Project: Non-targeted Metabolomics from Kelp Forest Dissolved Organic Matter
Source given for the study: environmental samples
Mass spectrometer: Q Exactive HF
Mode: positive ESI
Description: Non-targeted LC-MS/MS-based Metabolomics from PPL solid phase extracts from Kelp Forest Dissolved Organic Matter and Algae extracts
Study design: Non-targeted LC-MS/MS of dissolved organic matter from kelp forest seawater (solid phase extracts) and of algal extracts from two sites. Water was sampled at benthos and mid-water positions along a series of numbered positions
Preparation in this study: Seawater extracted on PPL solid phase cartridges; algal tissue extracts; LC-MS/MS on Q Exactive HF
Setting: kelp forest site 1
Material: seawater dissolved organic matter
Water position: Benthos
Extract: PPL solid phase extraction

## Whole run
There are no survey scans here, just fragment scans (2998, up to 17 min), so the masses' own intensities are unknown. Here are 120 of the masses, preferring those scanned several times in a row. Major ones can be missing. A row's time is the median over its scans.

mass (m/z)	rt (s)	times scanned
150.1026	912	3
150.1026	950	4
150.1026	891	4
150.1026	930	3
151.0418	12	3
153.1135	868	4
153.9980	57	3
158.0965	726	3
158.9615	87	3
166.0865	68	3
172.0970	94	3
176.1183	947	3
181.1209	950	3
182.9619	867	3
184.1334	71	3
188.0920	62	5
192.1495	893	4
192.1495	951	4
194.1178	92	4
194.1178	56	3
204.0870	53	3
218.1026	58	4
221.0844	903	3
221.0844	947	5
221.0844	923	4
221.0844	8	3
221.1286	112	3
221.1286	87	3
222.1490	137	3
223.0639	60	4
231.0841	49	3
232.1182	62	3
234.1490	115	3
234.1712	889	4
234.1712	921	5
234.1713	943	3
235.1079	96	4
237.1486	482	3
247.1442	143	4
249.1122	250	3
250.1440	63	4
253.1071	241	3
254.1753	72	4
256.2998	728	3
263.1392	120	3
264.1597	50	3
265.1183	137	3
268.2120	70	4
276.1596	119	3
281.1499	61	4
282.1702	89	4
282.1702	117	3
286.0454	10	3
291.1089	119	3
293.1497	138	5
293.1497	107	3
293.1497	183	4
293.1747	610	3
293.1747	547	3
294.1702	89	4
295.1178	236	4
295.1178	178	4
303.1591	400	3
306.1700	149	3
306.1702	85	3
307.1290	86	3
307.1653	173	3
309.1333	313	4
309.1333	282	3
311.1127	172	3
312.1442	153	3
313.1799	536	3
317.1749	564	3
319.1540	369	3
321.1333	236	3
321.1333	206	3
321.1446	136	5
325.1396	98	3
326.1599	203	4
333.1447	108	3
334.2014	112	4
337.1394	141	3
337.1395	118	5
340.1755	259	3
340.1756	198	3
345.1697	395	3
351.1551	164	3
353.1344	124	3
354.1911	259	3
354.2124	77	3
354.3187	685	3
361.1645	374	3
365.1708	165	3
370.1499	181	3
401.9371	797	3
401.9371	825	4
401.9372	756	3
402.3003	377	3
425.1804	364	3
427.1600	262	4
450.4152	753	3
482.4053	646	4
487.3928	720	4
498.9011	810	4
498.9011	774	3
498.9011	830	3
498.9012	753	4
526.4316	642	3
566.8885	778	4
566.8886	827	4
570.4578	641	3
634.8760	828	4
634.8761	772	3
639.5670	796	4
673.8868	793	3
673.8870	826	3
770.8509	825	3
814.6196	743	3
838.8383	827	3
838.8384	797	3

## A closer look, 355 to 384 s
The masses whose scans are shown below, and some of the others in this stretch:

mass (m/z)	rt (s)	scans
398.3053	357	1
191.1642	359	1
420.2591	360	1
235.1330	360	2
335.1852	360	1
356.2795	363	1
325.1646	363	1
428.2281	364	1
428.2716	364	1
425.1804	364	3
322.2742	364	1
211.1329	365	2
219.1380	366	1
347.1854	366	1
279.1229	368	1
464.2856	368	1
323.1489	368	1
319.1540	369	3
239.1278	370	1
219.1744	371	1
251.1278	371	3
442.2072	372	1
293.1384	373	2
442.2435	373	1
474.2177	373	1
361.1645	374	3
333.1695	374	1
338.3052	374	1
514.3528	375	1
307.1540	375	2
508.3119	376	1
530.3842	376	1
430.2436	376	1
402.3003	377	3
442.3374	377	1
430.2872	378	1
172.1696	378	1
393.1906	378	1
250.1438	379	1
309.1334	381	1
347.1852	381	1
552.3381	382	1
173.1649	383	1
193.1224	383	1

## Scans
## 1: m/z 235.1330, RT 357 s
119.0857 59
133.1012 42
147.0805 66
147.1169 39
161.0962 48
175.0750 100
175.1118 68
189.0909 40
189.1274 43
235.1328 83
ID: Ion C14H19O3+, likely [M+H]+ of C14H18O3; structure open.
Annotated peaks: 235.1328 precursor; 189.1274 C13H17O+ (CH2O2 lost); 189.0909 C12H13O2+ (C2H6O lost); 175.1118 C12H15O+ (C2H4O2 lost); 175.0750 C11H11O2+ (C3H8O lost); 161.0962 C11H13O+ (C3H6O2 lost); 147.1169 C11H15+ (C3H4O3 lost); 147.0805 C10H11O+ (C4H8O2 lost); 133.1012 C10H13+; 119.0857 C9H11+

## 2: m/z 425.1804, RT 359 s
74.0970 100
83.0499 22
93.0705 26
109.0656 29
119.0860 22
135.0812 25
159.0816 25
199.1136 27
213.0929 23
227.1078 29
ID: Tentative composition C21H29O9+.
Annotated peaks: 227.1078 C15H15O2+; 159.0816 C11H11O+; 135.0812 C9H11O+; 119.0860 C9H11+; 109.0656 C7H9O+; 93.0705 C7H9+; 83.0499 C5H7O+

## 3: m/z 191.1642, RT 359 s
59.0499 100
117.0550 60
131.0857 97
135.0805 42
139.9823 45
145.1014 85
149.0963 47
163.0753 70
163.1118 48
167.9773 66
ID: Tentative composition C10H23O3+. The call may need more than this one scan. Some main peaks are unassigned, so the spectrum may be mixed.

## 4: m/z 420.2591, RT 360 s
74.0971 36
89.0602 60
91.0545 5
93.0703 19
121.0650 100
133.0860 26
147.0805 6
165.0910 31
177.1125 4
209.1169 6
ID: Ion formula C20H38NO8+; adduct and structure open.
Annotated peaks: 209.1169 C12H17O3+; 165.0910 C10H13O2+; 147.0805 C10H11O+; 133.0860 C6H13O3+; 121.0650 C8H9O+; 93.0703 C7H9+; 91.0545 C7H7+; 89.0602 C4H9O2+

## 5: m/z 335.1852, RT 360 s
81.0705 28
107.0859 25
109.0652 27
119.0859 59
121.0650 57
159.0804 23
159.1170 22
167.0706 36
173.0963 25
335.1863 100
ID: Ion formula C19H27O5+; adduct and structure open.
Annotated peaks: 335.1863 precursor; 173.0963 C12H13O+; 167.0706 C9H11O3+; 159.1170 C12H15+; 159.0804 C11H11O+; 121.0650 C8H9O+; 119.0859 C9H11+; 109.0652 C7H9O+; 107.0859 C8H11+; 81.0705 C6H9+

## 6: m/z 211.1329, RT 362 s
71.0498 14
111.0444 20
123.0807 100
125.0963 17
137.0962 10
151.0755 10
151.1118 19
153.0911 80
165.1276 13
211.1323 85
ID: Ion formula C12H19O3+; adduct and structure open.
Annotated peaks: 211.1323 precursor; 165.1276 C11H17O+ (CH2O2 lost); 153.0911 C9H13O2+ (C3H6O lost); 151.1118 C10H15O+ (C2H4O2 lost); 151.0755 C9H11O2+ (C3H8O lost); 137.0962 C9H13O+ (C3H6O2 lost); 125.0963 C8H13O+ (C4H6O2 lost); 123.0807 C8H11O+ (C4H8O2 lost); 111.0444 C6H7O2+; 71.0498 C4H7O+

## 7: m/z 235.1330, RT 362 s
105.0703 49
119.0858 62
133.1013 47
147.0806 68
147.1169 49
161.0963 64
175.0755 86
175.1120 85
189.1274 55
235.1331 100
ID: Ion formula C14H19O3+; adduct and structure open.
Annotated peaks: 235.1331 precursor; 189.1274 C13H17O+ (CH2O2 lost); 175.1120 C12H15O+ (C2H4O2 lost); 175.0755 C11H11O2+ (C3H8O lost); 161.0963 C11H13O+ (C3H6O2 lost); 147.1169 C11H15+ (C3H4O3 lost); 147.0806 C10H11O+ (C4H8O2 lost); 133.1013 C10H13+; 119.0858 C9H11+; 105.0703 C8H9+

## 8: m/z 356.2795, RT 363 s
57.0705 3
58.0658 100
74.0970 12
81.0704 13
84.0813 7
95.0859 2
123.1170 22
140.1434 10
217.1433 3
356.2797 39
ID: Ion C20H38NO4+, likely [M+H]+ of C20H37NO4; structure open. Class: Fatty Acyls.
Annotated peaks: 356.2797 precursor; 140.1434 C9H18N+; 123.1170 C9H15+; 84.0813 C5H10N+; 81.0704 C6H9+; 74.0970 C4H12N+; 58.0658 C3H8N+
Candidates for C20H37NO4 [M+H]+, with the chance of each: COC(=O)CCCCCCCCC(=O)OC1CC(C)(C)NC(C)(C)C1 (in silico) (0.11); CCC(C)(CC(C)(C)C(=O)OC)C(=O)OC1CC(C)(C)NC(C)(C)C1 (0.03); other (0.86)

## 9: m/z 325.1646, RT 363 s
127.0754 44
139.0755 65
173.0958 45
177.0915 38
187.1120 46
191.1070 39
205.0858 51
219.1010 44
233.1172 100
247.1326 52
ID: Ion C17H25O6+, likely [M+H]+ of C17H24O6; structure open.
Annotated peaks: 247.1326 C15H19O3+ (C2H6O3 lost); 233.1172 C14H17O3+ (C3H8O3 lost); 205.0858 C12H13O3+; 191.1070 C12H15O2+; 187.1120 C13H15O+; 177.0915 C11H13O2+; 173.0958 C12H13O+; 139.0755 C8H11O2+; 127.0754 C7H11O2+

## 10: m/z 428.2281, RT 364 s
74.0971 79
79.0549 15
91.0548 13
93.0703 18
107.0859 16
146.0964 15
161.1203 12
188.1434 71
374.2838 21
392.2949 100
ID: By mass alone: 146.0964 C10H12N+, 107.0859 C8H11+, 93.0703 C7H9+, 91.0548 C7H7+, 79.0549 C6H7+, 74.0971 C4H12N+. No confident formula. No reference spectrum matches.

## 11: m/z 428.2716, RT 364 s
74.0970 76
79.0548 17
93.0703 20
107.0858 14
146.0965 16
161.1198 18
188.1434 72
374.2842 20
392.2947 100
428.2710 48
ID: Losses from the precursor: HCl to 392.2947. By mass alone: 146.0965 C10H12N+, 107.0858 C8H11+, 93.0703 C7H9+, 79.0548 C6H7+, 74.0970 C4H12N+. Tentative formulas, best first: C27H39ClNO+ 0.48. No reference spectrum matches.

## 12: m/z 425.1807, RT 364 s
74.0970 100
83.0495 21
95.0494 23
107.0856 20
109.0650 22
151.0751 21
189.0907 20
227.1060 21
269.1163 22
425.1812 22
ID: Tentative composition C21H29O9+.
Annotated peaks: 425.1812 precursor; 189.0907 C12H13O2+; 151.0751 C9H11O2+; 109.0650 C7H9O+; 107.0856 C8H11+; 95.0494 C6H7O+; 83.0495 C5H7O+

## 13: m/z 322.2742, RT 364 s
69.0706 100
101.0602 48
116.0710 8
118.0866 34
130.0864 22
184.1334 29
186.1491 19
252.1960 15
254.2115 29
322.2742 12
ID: Ion C20H36NO2+, likely [M+H]+ of C20H35NO2; structure open.
Annotated peaks: 322.2742 precursor; 254.2115 C15H28NO2+ (C5H8 lost); 252.1960 C15H26NO2+ (C5H10 lost); 186.1491 C10H20NO2+; 184.1334 C10H18NO2+; 130.0864 C6H12NO2+; 118.0866 C5H12NO2+; 116.0710 C5H10NO2+; 101.0602 C5H9O2+; 69.0706 C5H9+

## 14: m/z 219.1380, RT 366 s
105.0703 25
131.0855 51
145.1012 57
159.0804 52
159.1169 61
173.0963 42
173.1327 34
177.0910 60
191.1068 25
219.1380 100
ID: Ion formula C14H19O2+; adduct and structure open.
Annotated peaks: 219.1380 precursor; 191.1068 C12H15O2+ (C2H4 lost); 177.0910 C11H13O2+ (C3H6 lost); 173.1327 C13H17+ (CH2O2 lost); 173.0963 C12H13O+ (C2H6O lost); 159.1169 C12H15+ (C2H4O2 lost); 159.0804 C11H11O+ (C3H8O lost); 145.1012 C11H13+ (C3H6O2 lost); 131.0855 C10H11+ (C4H8O2 lost); 105.0703 C8H9+

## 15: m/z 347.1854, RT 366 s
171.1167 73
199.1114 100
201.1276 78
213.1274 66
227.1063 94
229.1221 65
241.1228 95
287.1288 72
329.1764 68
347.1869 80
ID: Ion formula C20H27O5+; adduct and structure open.
Annotated peaks: 347.1869 precursor; 329.1764 C20H25O4+ (H2O lost); 287.1288 C17H19O4+ (C3H8O lost); 241.1228 C16H17O2+; 229.1221 C15H17O2+; 227.1063 C15H15O2+; 213.1274 C15H17O+; 201.1276 C14H17O+; 199.1114 C14H15O+; 171.1167 C13H15+

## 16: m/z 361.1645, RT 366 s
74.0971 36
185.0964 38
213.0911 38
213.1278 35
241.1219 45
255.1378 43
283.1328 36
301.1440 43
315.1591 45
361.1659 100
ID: Ion formula C20H25O6+; adduct and structure open.
Annotated peaks: 361.1659 precursor; 315.1591 C19H23O4+ (CH2O2 lost); 301.1440 C18H21O4+ (C2H4O2 lost); 283.1328 C18H19O3+ (C2H6O3 lost); 255.1378 C17H19O2+; 241.1219 C16H17O2+; 213.1278 C15H17O+; 213.0911 C14H13O2+; 185.0964 C13H13O+

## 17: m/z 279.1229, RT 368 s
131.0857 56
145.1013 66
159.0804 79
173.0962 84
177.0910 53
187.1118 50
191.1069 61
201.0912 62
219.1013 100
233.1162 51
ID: Ion formula C15H19O5+; adduct and structure open.
Annotated peaks: 219.1013 C13H15O3+ (C2H4O2 lost); 201.0912 C13H13O2+ (C2H6O3 lost); 191.1069 C12H15O2+ (C3H4O3 lost); 187.1118 C13H15O+ (C2H4O4 lost); 177.0910 C11H13O2+; 173.0962 C12H13O+; 159.0804 C11H11O+; 145.1013 C11H13+; 131.0857 C10H11+

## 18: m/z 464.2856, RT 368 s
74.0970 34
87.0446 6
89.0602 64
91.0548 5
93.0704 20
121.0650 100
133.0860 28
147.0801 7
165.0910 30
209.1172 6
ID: Ion formula C22H42NO9+; adduct and structure open. Class: Phenol ethers.
Annotated peaks: 209.1172 C12H17O3+; 165.0910 C10H13O2+; 147.0801 C10H11O+; 133.0860 C6H13O3+; 121.0650 C8H9O+; 93.0704 C7H9+; 91.0548 C7H7+; 89.0602 C4H9O2+; 87.0446 C4H7O2+

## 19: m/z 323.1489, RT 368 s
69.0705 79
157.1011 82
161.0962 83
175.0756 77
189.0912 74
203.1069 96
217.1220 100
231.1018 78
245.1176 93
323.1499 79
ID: Ion C17H23O6+, likely [M+H]+ of C17H22O6; structure open.
Annotated peaks: 323.1499 precursor; 245.1176 C15H17O3+ (C2H6O3 lost); 231.1018 C14H15O3+ (C3H8O3 lost); 217.1220 C14H17O2+; 203.1069 C13H15O2+; 189.0912 C12H13O2+; 175.0756 C11H11O2+; 161.0962 C11H13O+; 157.1011 C12H13+; 69.0705 C5H9+

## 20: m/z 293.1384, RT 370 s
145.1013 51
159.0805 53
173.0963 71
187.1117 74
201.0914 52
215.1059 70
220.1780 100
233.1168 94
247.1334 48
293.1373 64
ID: Losses from the precursor: CH2O2 to 247.1334, C2H4O2 to 233.1168. By mass alone: 159.0805 C11H11O+, 145.1013 C11H13+. No confident formula. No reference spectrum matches.

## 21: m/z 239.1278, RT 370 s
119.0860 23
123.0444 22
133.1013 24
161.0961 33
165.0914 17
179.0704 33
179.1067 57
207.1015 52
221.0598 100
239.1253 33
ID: Ion C13H19O4+, likely [M+H]+ of C13H18O4; structure open.
Annotated peaks: 207.1015 C12H15O3+ (CH4O lost); 179.1067 C11H15O2+ (C2H4O2 lost); 179.0704 C10H11O3+ (C3H8O lost); 165.0914 C10H13O2+ (C3H6O2 lost); 161.0961 C11H13O+ (C2H6O3 lost); 133.1013 C10H13+; 123.0444 C7H7O2+; 119.0860 C9H11+

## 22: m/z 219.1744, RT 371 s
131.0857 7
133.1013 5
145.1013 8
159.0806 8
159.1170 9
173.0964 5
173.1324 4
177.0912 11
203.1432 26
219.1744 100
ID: Ion formula C15H23O+; adduct and structure open.
Annotated peaks: 219.1744 precursor; 203.1432 C14H19O+ (CH4 lost); 173.1324 C13H17+ (C2H6O lost); 159.1170 C12H15+ (C3H8O lost); 145.1013 C11H13+ (C4H10O lost); 133.1013 C10H13+ (C5H10O lost); 131.0857 C10H11+ (C5H12O lost)

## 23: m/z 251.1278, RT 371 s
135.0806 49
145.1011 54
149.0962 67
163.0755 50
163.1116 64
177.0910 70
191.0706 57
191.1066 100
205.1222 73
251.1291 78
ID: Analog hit: Rupestonic acid | C=C(C(=O)O)C1CCC(C)C2CC(=O)C(C)=C2C1 | [M+H]+ | delta +1.9793 | +O -CH2. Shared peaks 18, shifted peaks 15. Formula C14H18O4, [M+H]+. Treat the relationship as a lead only.
Annotated peaks: 251.1291 precursor; 205.1222 C13H17O2+ (CH2O2 lost); 191.1066 C12H15O2+ (C2H4O2 lost); 191.0706 C11H11O3+ (C3H8O lost); 177.0910 C11H13O2+ (C3H6O2 lost); 163.1116 C11H15O+ (C3H4O3 lost); 163.0755 C10H11O2+ (C4H8O2 lost); 149.0962 C10H13O+; 145.1011 C11H13+; 135.0806 C9H11O+

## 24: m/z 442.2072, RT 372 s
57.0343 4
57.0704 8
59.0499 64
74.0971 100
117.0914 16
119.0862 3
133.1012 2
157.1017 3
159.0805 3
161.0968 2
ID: Tentative composition C21H32NO9+. This ion alone may not settle the call.
Annotated peaks: 117.0914 C6H13O2+; 59.0499 C3H7O+; 57.0704 C4H9+

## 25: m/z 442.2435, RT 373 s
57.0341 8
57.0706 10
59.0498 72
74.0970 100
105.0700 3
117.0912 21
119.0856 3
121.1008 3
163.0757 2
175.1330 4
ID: Tentative composition C22H36NO8+. A better scan would help confirm this.
Annotated peaks: 175.1330 C9H19O3+; 117.0912 C6H13O2+; 59.0498 C3H7O+; 57.0706 C4H9+; 57.0341 C3H5O+

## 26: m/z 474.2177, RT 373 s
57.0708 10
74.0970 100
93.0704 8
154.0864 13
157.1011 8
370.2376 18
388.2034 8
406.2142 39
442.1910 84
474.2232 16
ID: By mass alone: 157.1011 C12H13+, 154.0864 C8H12NO2+, 93.0704 C7H9+, 74.0970 C4H12N+. No confident formula. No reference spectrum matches.

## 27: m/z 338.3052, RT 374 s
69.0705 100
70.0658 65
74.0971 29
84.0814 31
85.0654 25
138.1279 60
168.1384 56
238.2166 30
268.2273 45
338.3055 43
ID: Ion formula C21H40NO2+; adduct and structure open.
Annotated peaks: 338.3055 precursor; 268.2273 C16H30NO2+ (C5H10 lost); 238.2166 C15H28NO+; 168.1384 C10H18NO+; 138.1279 C9H16N+; 85.0654 C5H9O+; 84.0814 C5H10N+; 74.0971 C4H12N+; 70.0658 C4H8N+; 69.0705 C5H9+

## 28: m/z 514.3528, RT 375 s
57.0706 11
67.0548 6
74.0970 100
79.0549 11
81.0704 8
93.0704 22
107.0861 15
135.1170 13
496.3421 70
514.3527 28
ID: Ion formula C31H48NO5+; adduct and structure open.
Annotated peaks: 514.3527 precursor; 496.3421 C31H46NO4+ (H2O lost); 135.1170 C10H15+; 107.0861 C8H11+; 93.0704 C7H9+; 81.0704 C6H9+; 79.0549 C6H7+; 74.0970 C4H12N+; 67.0548 C5H7+; 57.0706 C4H9+

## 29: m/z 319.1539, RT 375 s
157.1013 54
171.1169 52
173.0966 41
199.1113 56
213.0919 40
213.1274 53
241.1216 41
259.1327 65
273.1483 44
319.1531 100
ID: Ion formula C18H23O5+; adduct and structure open.
Annotated peaks: 319.1531 precursor; 273.1483 C17H21O3+ (CH2O2 lost); 259.1327 C16H19O3+ (C2H4O2 lost); 213.1274 C15H17O+; 213.0919 C14H13O2+; 199.1113 C14H15O+; 173.0966 C12H13O+; 171.1169 C13H15+; 157.1013 C12H13+

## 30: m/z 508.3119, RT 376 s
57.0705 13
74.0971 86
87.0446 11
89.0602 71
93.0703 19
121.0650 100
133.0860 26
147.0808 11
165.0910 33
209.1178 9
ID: Ion formula C24H46NO10+; adduct and structure open. Class: Phenol ethers.
Annotated peaks: 209.1178 C12H17O3+; 165.0910 C10H13O2+; 147.0808 C10H11O+; 133.0860 C6H13O3+; 121.0650 C8H9O+; 93.0703 C7H9+; 89.0602 C4H9O2+; 87.0446 C4H7O2+; 57.0705 C4H9+

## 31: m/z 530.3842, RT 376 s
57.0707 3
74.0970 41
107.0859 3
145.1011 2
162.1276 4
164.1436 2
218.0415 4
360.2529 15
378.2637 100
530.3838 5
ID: Tentative composition C32H52NO5+.
Annotated peaks: 530.3838 precursor; 378.2637 C22H36NO4+; 162.1276 C11H16N+; 74.0970 C4H12N+

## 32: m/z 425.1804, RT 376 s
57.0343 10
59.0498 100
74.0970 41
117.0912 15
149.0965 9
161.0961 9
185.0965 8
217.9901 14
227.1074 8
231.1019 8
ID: Tentative composition C21H29O9+.
Annotated peaks: 231.1019 C14H15O3+; 227.1074 C15H15O2+; 185.0965 C13H13O+; 161.0961 C11H13O+; 149.0965 C10H13O+; 117.0912 C6H13O2+; 59.0498 C3H7O+; 57.0343 C3H5O+

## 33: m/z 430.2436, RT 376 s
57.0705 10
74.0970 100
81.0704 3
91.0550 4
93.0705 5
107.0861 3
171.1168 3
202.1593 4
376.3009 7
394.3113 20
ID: Tentative formulas, best first: C21H36NO8+ 0.53. Assuming C21H36NO8+: peaks explained: 93.0705 C7H9+, 91.0550 C7H7+, 57.0705 C4H9+. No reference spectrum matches.

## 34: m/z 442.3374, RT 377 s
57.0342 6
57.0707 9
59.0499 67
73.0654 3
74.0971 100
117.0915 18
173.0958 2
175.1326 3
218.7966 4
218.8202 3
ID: Ion formula C21H48NO8+; adduct and structure open. Class: Organooxygen compounds.
Annotated peaks: 117.0915 C6H13O2+; 59.0499 C3H7O+; 57.0707 C4H9+; 57.0342 C3H5O+

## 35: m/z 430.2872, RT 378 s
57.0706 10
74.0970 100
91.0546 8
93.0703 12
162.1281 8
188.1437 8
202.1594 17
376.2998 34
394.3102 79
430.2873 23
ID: By mass alone: 162.1281 C11H16N+, 93.0703 C7H9+, 91.0546 C7H7+, 74.0970 C4H12N+. Tentative formulas, best first: C27H41ClNO+ 0.24. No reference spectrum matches.

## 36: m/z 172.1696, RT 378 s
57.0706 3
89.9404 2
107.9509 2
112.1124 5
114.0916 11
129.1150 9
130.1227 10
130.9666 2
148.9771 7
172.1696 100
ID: Tentatively WS-23, CNC(=O)C(C)(C(C)C)C(C)C (C10H21NO, [M+H]+).
Annotated peaks: 172.1696 precursor; 130.1227 C7H16NO+ (C3H6 lost); 114.0916 C6H12NO+ (C4H10 lost); 112.1124 C7H14N+ (C3H8O lost); 57.0706 C4H9+
Candidates for C10H21NO [M+H]+, with the chance of each: WS-23, CNC(=O)C(C)(C(C)C)C(C)C (0.55); other (0.45)

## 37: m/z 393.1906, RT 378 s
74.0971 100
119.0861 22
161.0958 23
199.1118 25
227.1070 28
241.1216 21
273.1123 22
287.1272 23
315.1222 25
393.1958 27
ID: Tentative composition C21H29O7+.
Annotated peaks: 393.1958 precursor; 273.1123 C16H17O4+; 227.1070 C15H15O2+; 199.1118 C14H15O+; 161.0958 C11H13O+; 119.0861 C9H11+
Candidates for C21H30O8 [M+H-H2O]+, with the chance of each: 1-Acetyltagitinin A, C=C1C(=O)OC2CC(C)C3(O)CC(OC(C)=O)C(C)(CC(OC(=O)C(C)C)C12)O3 (0.15); other (0.85)

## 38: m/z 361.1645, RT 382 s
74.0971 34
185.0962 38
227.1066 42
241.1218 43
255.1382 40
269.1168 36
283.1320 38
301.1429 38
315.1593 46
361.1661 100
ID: Ion C20H25O6+, likely [M+H]+ of C20H24O6; structure open.
Annotated peaks: 361.1661 precursor; 315.1593 C19H23O4+ (CH2O2 lost); 255.1382 C17H19O2+; 227.1066 C15H15O2+; 185.0962 C13H13O+

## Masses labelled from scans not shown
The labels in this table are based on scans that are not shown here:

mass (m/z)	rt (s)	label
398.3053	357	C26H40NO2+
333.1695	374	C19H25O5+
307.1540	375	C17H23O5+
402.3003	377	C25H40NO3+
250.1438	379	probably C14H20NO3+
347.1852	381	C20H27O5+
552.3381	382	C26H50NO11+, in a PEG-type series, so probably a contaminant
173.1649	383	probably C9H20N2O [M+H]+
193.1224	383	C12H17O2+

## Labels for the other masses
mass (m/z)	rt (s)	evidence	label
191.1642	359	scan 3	tentatively C10H23O3+ (the spectrum may be mixed)
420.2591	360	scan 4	C20H38NO8+, in a PEG-type series, so probably a contaminant
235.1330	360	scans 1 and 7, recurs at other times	probably C14H18O3 [M+H]+ (perhaps background, or a peak's tail)
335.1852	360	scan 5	C19H27O5+
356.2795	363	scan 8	probably C20H37NO4 [M+H]+
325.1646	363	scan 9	probably C17H24O6 [M+H]+
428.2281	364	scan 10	unlabelled
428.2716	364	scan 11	unlabelled
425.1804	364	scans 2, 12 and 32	tentatively C21H29O9+
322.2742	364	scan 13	probably C20H35NO2 [M+H]+
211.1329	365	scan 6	C12H19O3+
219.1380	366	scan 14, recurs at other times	C14H19O2+ (perhaps background, or a peak's tail)
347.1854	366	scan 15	C20H27O5+
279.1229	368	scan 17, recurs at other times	C15H19O5+ (perhaps background, or a peak's tail)
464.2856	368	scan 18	C22H42NO9+, in a PEG-type series, so probably a contaminant
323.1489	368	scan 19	probably C17H22O6 [M+H]+
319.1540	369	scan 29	C18H23O5+
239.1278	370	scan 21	probably C13H18O4 [M+H]+
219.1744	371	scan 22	C15H23O+
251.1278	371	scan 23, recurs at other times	probably C14H18O4 [M+H]+ (perhaps background, or a peak's tail)
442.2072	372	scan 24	tentatively C21H32NO9+
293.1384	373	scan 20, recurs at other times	unlabelled (perhaps background, or a peak's tail)
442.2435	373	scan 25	tentatively C22H36NO8+
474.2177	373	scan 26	unlabelled
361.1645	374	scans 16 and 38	probably C20H24O6 [M+H]+
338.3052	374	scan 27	C21H40NO2+
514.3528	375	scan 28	C31H48NO5+
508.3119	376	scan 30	C24H46NO10+, in a PEG-type series, so probably a contaminant
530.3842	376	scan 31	tentatively C32H52NO5+
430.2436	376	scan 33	unlabelled
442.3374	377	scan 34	C21H48NO8+
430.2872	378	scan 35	unlabelled
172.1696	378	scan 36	tentatively WS-23, C10H21NO [M+H]+, usually a lab contaminant
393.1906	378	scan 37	tentatively C21H29O7+
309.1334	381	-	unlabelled